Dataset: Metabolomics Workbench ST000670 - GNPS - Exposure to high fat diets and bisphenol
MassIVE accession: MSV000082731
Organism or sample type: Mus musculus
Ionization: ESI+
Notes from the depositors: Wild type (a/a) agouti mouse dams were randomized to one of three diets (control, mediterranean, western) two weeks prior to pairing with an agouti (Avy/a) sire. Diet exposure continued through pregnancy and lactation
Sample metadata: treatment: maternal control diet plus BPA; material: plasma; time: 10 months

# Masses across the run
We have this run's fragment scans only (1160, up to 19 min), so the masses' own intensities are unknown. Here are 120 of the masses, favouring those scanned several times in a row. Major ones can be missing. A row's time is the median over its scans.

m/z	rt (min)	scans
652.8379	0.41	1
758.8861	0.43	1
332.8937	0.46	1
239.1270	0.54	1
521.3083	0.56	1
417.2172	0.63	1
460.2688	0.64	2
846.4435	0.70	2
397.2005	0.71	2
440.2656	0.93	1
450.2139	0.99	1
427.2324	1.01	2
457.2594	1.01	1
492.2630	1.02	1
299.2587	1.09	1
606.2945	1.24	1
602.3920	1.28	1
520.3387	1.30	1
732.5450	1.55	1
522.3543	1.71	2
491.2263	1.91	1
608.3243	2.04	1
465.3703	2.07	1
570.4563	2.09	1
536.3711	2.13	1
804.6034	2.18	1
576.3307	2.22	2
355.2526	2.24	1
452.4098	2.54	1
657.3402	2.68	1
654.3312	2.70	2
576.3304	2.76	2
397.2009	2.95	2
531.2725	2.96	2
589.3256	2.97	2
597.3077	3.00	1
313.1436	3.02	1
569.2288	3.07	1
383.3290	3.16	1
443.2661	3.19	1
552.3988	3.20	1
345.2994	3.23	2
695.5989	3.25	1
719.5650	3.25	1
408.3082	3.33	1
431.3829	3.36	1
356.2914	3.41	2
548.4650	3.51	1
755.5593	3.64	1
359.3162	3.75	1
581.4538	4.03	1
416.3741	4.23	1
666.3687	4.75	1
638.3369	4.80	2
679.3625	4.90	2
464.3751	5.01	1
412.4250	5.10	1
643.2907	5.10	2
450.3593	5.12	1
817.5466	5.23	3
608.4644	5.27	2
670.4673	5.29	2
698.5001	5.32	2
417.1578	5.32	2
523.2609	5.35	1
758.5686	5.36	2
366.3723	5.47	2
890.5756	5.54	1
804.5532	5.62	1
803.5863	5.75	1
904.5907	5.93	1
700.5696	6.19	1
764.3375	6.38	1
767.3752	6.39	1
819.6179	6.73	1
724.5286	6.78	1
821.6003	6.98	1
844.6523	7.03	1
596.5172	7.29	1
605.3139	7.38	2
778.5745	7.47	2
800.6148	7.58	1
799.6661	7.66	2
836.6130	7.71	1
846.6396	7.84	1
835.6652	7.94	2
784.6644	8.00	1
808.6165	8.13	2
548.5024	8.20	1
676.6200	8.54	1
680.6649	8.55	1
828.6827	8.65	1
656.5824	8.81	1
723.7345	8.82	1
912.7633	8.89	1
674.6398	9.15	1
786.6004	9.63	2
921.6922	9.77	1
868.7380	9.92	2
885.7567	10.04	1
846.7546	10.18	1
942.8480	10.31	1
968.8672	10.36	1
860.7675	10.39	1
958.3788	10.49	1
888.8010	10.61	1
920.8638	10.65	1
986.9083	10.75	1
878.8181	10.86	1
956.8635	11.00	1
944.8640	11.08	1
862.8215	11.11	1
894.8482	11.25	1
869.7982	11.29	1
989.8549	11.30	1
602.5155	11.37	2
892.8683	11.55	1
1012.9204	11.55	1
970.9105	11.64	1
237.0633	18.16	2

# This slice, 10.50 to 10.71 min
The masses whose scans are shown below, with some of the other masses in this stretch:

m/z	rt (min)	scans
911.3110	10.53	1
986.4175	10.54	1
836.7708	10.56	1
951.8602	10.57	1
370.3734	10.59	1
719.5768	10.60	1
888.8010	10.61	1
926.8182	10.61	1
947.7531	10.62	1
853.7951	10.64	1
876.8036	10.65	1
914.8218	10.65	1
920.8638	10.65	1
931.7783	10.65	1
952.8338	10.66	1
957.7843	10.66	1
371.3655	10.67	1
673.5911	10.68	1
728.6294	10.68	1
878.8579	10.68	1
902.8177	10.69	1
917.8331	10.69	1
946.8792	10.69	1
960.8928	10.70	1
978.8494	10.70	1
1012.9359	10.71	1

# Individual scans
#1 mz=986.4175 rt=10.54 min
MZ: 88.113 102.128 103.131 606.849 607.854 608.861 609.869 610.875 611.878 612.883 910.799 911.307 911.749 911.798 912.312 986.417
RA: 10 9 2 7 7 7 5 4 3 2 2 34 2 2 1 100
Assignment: By mass alone: 102.128 C6H16N+, 88.113 C5H14N+.

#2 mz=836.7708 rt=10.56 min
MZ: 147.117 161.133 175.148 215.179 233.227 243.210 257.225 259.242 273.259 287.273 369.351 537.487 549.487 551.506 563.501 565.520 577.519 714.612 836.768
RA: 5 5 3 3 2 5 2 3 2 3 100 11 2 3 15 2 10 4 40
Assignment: C52H102NO6+; most likely C52H98O6 as [M+NH4]+. No structure assigned. Confidence 0.96. Likely class: Glycerolipids.
Peak assignments:
  m/z 836.768 C52H102NO6+ precursor
  m/z 577.519 C37H69O4+
  m/z 563.501 C36H67O4+
  m/z 537.487 C34H65O4+
  m/z 369.351 C27H45+
  m/z 243.210 C18H27+
  m/z 161.133 C12H17+
  m/z 147.117 C11H15+

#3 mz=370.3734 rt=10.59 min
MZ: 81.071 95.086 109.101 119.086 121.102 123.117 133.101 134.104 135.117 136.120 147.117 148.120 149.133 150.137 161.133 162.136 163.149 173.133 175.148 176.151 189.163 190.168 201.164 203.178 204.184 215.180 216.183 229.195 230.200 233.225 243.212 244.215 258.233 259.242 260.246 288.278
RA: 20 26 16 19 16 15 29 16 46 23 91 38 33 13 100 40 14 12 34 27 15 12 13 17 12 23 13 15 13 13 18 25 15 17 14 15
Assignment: By mass alone: 163.149 C12H19+, 161.133 C12H17+, 149.133 C11H17+, 147.117 C11H15+, 135.117 C10H15+, 133.101 C10H13+, 123.117 C9H15+, 121.102 C9H13+, 119.086 C9H11+, 109.101 C8H13+, 95.086 C7H11+, 81.071 C6H9+.

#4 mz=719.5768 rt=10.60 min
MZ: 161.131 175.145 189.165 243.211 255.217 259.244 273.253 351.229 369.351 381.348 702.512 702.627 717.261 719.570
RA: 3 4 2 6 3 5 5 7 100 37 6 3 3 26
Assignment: Tentatively the lipid CE 22:6 (C49H76O2, [M+Na]+). Confidence 0.63.
Peak assignments:
  m/z 719.570 C49H76NaO2+ precursor
  m/z 259.244 C19H31+
  m/z 243.211 C18H27+

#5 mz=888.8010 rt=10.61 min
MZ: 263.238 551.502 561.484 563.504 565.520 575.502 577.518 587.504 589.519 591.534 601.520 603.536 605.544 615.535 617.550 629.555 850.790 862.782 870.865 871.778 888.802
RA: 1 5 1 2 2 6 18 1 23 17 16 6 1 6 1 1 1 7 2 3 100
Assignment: Composition C56H106NO6+; not identified further. Confidence 1.00. Likely class: Glycerolipids.
Peak assignments:
  m/z 888.802 C56H106NO6+ precursor
  m/z 871.778 C56H103O6+
  m/z 862.782 C54H104NO6+
  m/z 615.535 C40H71O4+
  m/z 603.536 C39H71O4+
  m/z 601.520 C39H69O4+
  m/z 591.534 C38H71O4+
  m/z 589.519 C38H69O4+
  m/z 587.504 C38H67O4+
  m/z 577.518 C37H69O4+
  m/z 575.502 C37H67O4+
  m/z 565.520 C36H69O4+
  m/z 563.504 C36H67O4+
  m/z 561.484 C36H65O4+
  m/z 551.502 C35H67O4+

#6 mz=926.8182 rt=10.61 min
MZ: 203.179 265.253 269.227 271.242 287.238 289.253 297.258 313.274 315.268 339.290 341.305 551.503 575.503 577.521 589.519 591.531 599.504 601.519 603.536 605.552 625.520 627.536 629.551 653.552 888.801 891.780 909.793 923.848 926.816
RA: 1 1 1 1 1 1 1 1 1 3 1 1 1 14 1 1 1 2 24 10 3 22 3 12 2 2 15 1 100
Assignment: Level 3: TG 56:5 | C59H104O6 | [M+NH4]+.
Peak assignments:
  m/z 926.816 C59H108NO6+ precursor
  m/z 909.793 C59H105O6+
  m/z 891.780 C59H103O5+
  m/z 888.801 C56H106NO6+
  m/z 653.552 C43H73O4+
  m/z 629.551 C41H73O4+
  m/z 627.536 C41H71O4+
  m/z 625.520 C41H69O4+
  m/z 605.552 C39H73O4+
  m/z 603.536 C39H71O4+
  m/z 601.519 C39H69O4+
  m/z 577.521 C37H69O4+
  m/z 575.503 C37H67O4+
  m/z 339.290 C21H39O3+
  m/z 315.268 C22H35O+
  m/z 289.253 C20H33O+

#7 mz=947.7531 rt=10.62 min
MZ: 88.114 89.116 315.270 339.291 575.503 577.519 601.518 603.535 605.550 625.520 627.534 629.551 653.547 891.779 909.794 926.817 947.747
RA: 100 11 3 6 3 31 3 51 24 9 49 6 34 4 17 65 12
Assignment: Comes out with scan 6, and together they fit one molecule, C59H104O6, as [M+NH4]+ there and [M+K]+ here. That would make the ion C59H104KO6+.

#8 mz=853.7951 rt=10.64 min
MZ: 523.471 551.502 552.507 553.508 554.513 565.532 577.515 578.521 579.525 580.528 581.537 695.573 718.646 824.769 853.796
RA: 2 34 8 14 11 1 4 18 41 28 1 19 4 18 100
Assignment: Tentative composition C52H105N2O6+. This ion alone may not settle the call. Confidence 0.84.
Peak assignments:
  m/z 853.796 C52H105N2O6+ precursor
  m/z 824.769 C51H102NO6+
  m/z 580.528 C36H70NO4+
  m/z 577.515 C32H69N2O6+
  m/z 554.513 C34H68NO4+
  m/z 551.502 C35H67O4+
  m/z 523.471 C33H63O4+

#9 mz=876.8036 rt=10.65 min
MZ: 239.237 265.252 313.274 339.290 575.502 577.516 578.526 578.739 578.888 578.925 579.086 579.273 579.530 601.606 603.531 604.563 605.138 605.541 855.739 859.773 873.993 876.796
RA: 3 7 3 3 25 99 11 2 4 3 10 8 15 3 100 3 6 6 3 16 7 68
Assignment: Level 3: TG 52:2 | C55H102O6 | [M+NH4]+. Only the total of carbons and double bonds is known.
Peak assignments:
  m/z 876.796 C55H106NO6+ precursor
  m/z 859.773 C55H103O6+
  m/z 603.531 C39H71O4+
  m/z 579.530 C37H71O4+
  m/z 577.516 C37H69O4+
  m/z 575.502 C37H67O4+
  m/z 265.252 C18H33O+

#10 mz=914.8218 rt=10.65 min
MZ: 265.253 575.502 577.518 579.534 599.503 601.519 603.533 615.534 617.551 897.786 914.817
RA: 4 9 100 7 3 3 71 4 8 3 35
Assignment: triacylglycerol; TG 55:4; C58H104O6; [M+NH4]+.
Peak assignments:
  m/z 914.817 C58H108NO6+ precursor
  m/z 617.551 C40H73O4+
  m/z 603.533 C39H71O4+
  m/z 579.534 C37H71O4+
  m/z 577.518 C37H69O4+
  m/z 575.502 C37H67O4+
  m/z 265.253 C18H33O+

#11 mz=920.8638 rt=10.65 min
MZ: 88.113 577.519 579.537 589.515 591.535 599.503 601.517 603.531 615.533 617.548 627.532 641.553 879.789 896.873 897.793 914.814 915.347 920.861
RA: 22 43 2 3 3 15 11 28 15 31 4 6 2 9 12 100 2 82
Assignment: Tentative composition C58H114NO6+. Some main peaks are unassigned, so the spectrum may be mixed.

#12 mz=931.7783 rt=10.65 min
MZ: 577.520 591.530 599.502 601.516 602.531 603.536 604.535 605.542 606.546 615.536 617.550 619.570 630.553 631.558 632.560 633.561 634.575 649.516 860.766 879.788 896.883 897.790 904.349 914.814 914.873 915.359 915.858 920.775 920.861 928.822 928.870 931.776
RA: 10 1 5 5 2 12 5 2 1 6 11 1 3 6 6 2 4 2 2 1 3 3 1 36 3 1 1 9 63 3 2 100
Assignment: Elutes with scan 6, and the two masses fit one molecule, C59H104O6, as [M+NH4]+ there and [M+Na]+ here. From this scan alone: Tentative composition C61H103O6+. A better scan would help confirm this.

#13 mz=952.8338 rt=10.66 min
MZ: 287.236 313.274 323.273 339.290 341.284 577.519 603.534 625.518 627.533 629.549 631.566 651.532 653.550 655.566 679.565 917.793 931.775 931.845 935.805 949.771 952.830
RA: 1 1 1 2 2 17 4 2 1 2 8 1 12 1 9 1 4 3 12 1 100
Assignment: triacylglycerol; TG 58:6; C61H106O6; [M+NH4]+.
Peak assignments:
  m/z 952.830 C61H110NO6+ precursor
  m/z 935.805 C61H107O6+
  m/z 917.793 C61H105O5+
  m/z 679.565 C45H75O4+
  m/z 655.566 C43H75O4+
  m/z 653.550 C43H73O4+
  m/z 651.532 C43H71O4+
  m/z 631.566 C41H75O4+
  m/z 629.549 C41H73O4+
  m/z 627.533 C41H71O4+
  m/z 625.518 C41H69O4+
  m/z 603.534 C39H71O4+
  m/z 577.519 C37H69O4+
  m/z 341.284 C24H37O+
  m/z 339.290 C21H39O3+
  m/z 323.273 C24H35+
  m/z 313.274 C19H37O3+

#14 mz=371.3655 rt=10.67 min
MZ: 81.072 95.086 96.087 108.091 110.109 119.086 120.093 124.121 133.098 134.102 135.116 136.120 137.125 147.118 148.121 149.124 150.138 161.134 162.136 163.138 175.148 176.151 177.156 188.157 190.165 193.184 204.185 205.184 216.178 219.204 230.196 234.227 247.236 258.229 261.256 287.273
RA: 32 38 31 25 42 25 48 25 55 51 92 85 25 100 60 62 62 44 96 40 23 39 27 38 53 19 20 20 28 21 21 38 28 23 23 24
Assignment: By mass alone: 147.118 C11H15+, 119.086 C9H11+, 95.086 C7H11+.

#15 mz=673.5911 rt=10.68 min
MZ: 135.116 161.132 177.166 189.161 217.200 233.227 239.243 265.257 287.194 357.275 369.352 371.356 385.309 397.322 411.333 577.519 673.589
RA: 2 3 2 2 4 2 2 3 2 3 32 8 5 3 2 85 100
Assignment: Composition C47H77O2+; not identified further. A better scan would help confirm this.

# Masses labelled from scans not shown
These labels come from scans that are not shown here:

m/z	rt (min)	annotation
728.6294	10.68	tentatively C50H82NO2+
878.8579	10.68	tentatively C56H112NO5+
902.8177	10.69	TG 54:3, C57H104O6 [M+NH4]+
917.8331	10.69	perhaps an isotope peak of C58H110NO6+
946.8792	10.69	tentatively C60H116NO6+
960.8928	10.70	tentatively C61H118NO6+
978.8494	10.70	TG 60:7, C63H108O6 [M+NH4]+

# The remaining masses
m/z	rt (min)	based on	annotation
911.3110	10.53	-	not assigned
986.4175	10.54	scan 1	not assigned
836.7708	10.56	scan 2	probably C52H98O6 [M+NH4]+
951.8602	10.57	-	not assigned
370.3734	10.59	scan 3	not assigned
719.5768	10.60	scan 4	tentatively CE 22:6, C49H76O2 [M+Na]+
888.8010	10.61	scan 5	C56H106NO6+
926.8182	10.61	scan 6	TG 56:5, C59H104O6 [M+NH4]+
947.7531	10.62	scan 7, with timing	probably [M+K]+ of the molecule that gives 926.8182 (TG 56:5)
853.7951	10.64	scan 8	tentatively C52H105N2O6+
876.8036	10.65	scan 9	TG 52:2, C55H102O6 [M+NH4]+
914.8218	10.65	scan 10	TG 55:4, C58H104O6 [M+NH4]+
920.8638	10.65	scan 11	tentatively C58H114NO6+ (the spectrum may be mixed)
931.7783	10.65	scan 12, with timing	tentatively C61H103O6+, though it may just be [M+Na]+ of the molecule that gives 926.8182 (TG 56:5)
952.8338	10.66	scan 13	TG 58:6, C61H106O6 [M+NH4]+
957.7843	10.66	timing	probably [M+Na]+ of the molecule that gives 952.8338 (TG 58:6)
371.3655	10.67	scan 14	not assigned
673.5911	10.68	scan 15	probably C47H77O2+
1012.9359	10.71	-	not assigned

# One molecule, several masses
- At 10.61 min, 2 masses probably come from one molecule, TG 56:5 (C59H104O6): 926.8182 [M+NH4]+ and 947.7531 [M+K]+.
- At 10.66 min, 2 masses probably come from one molecule, TG 58:6 (C61H106O6): 952.8338 [M+NH4]+ and 957.7843 [M+Na]+.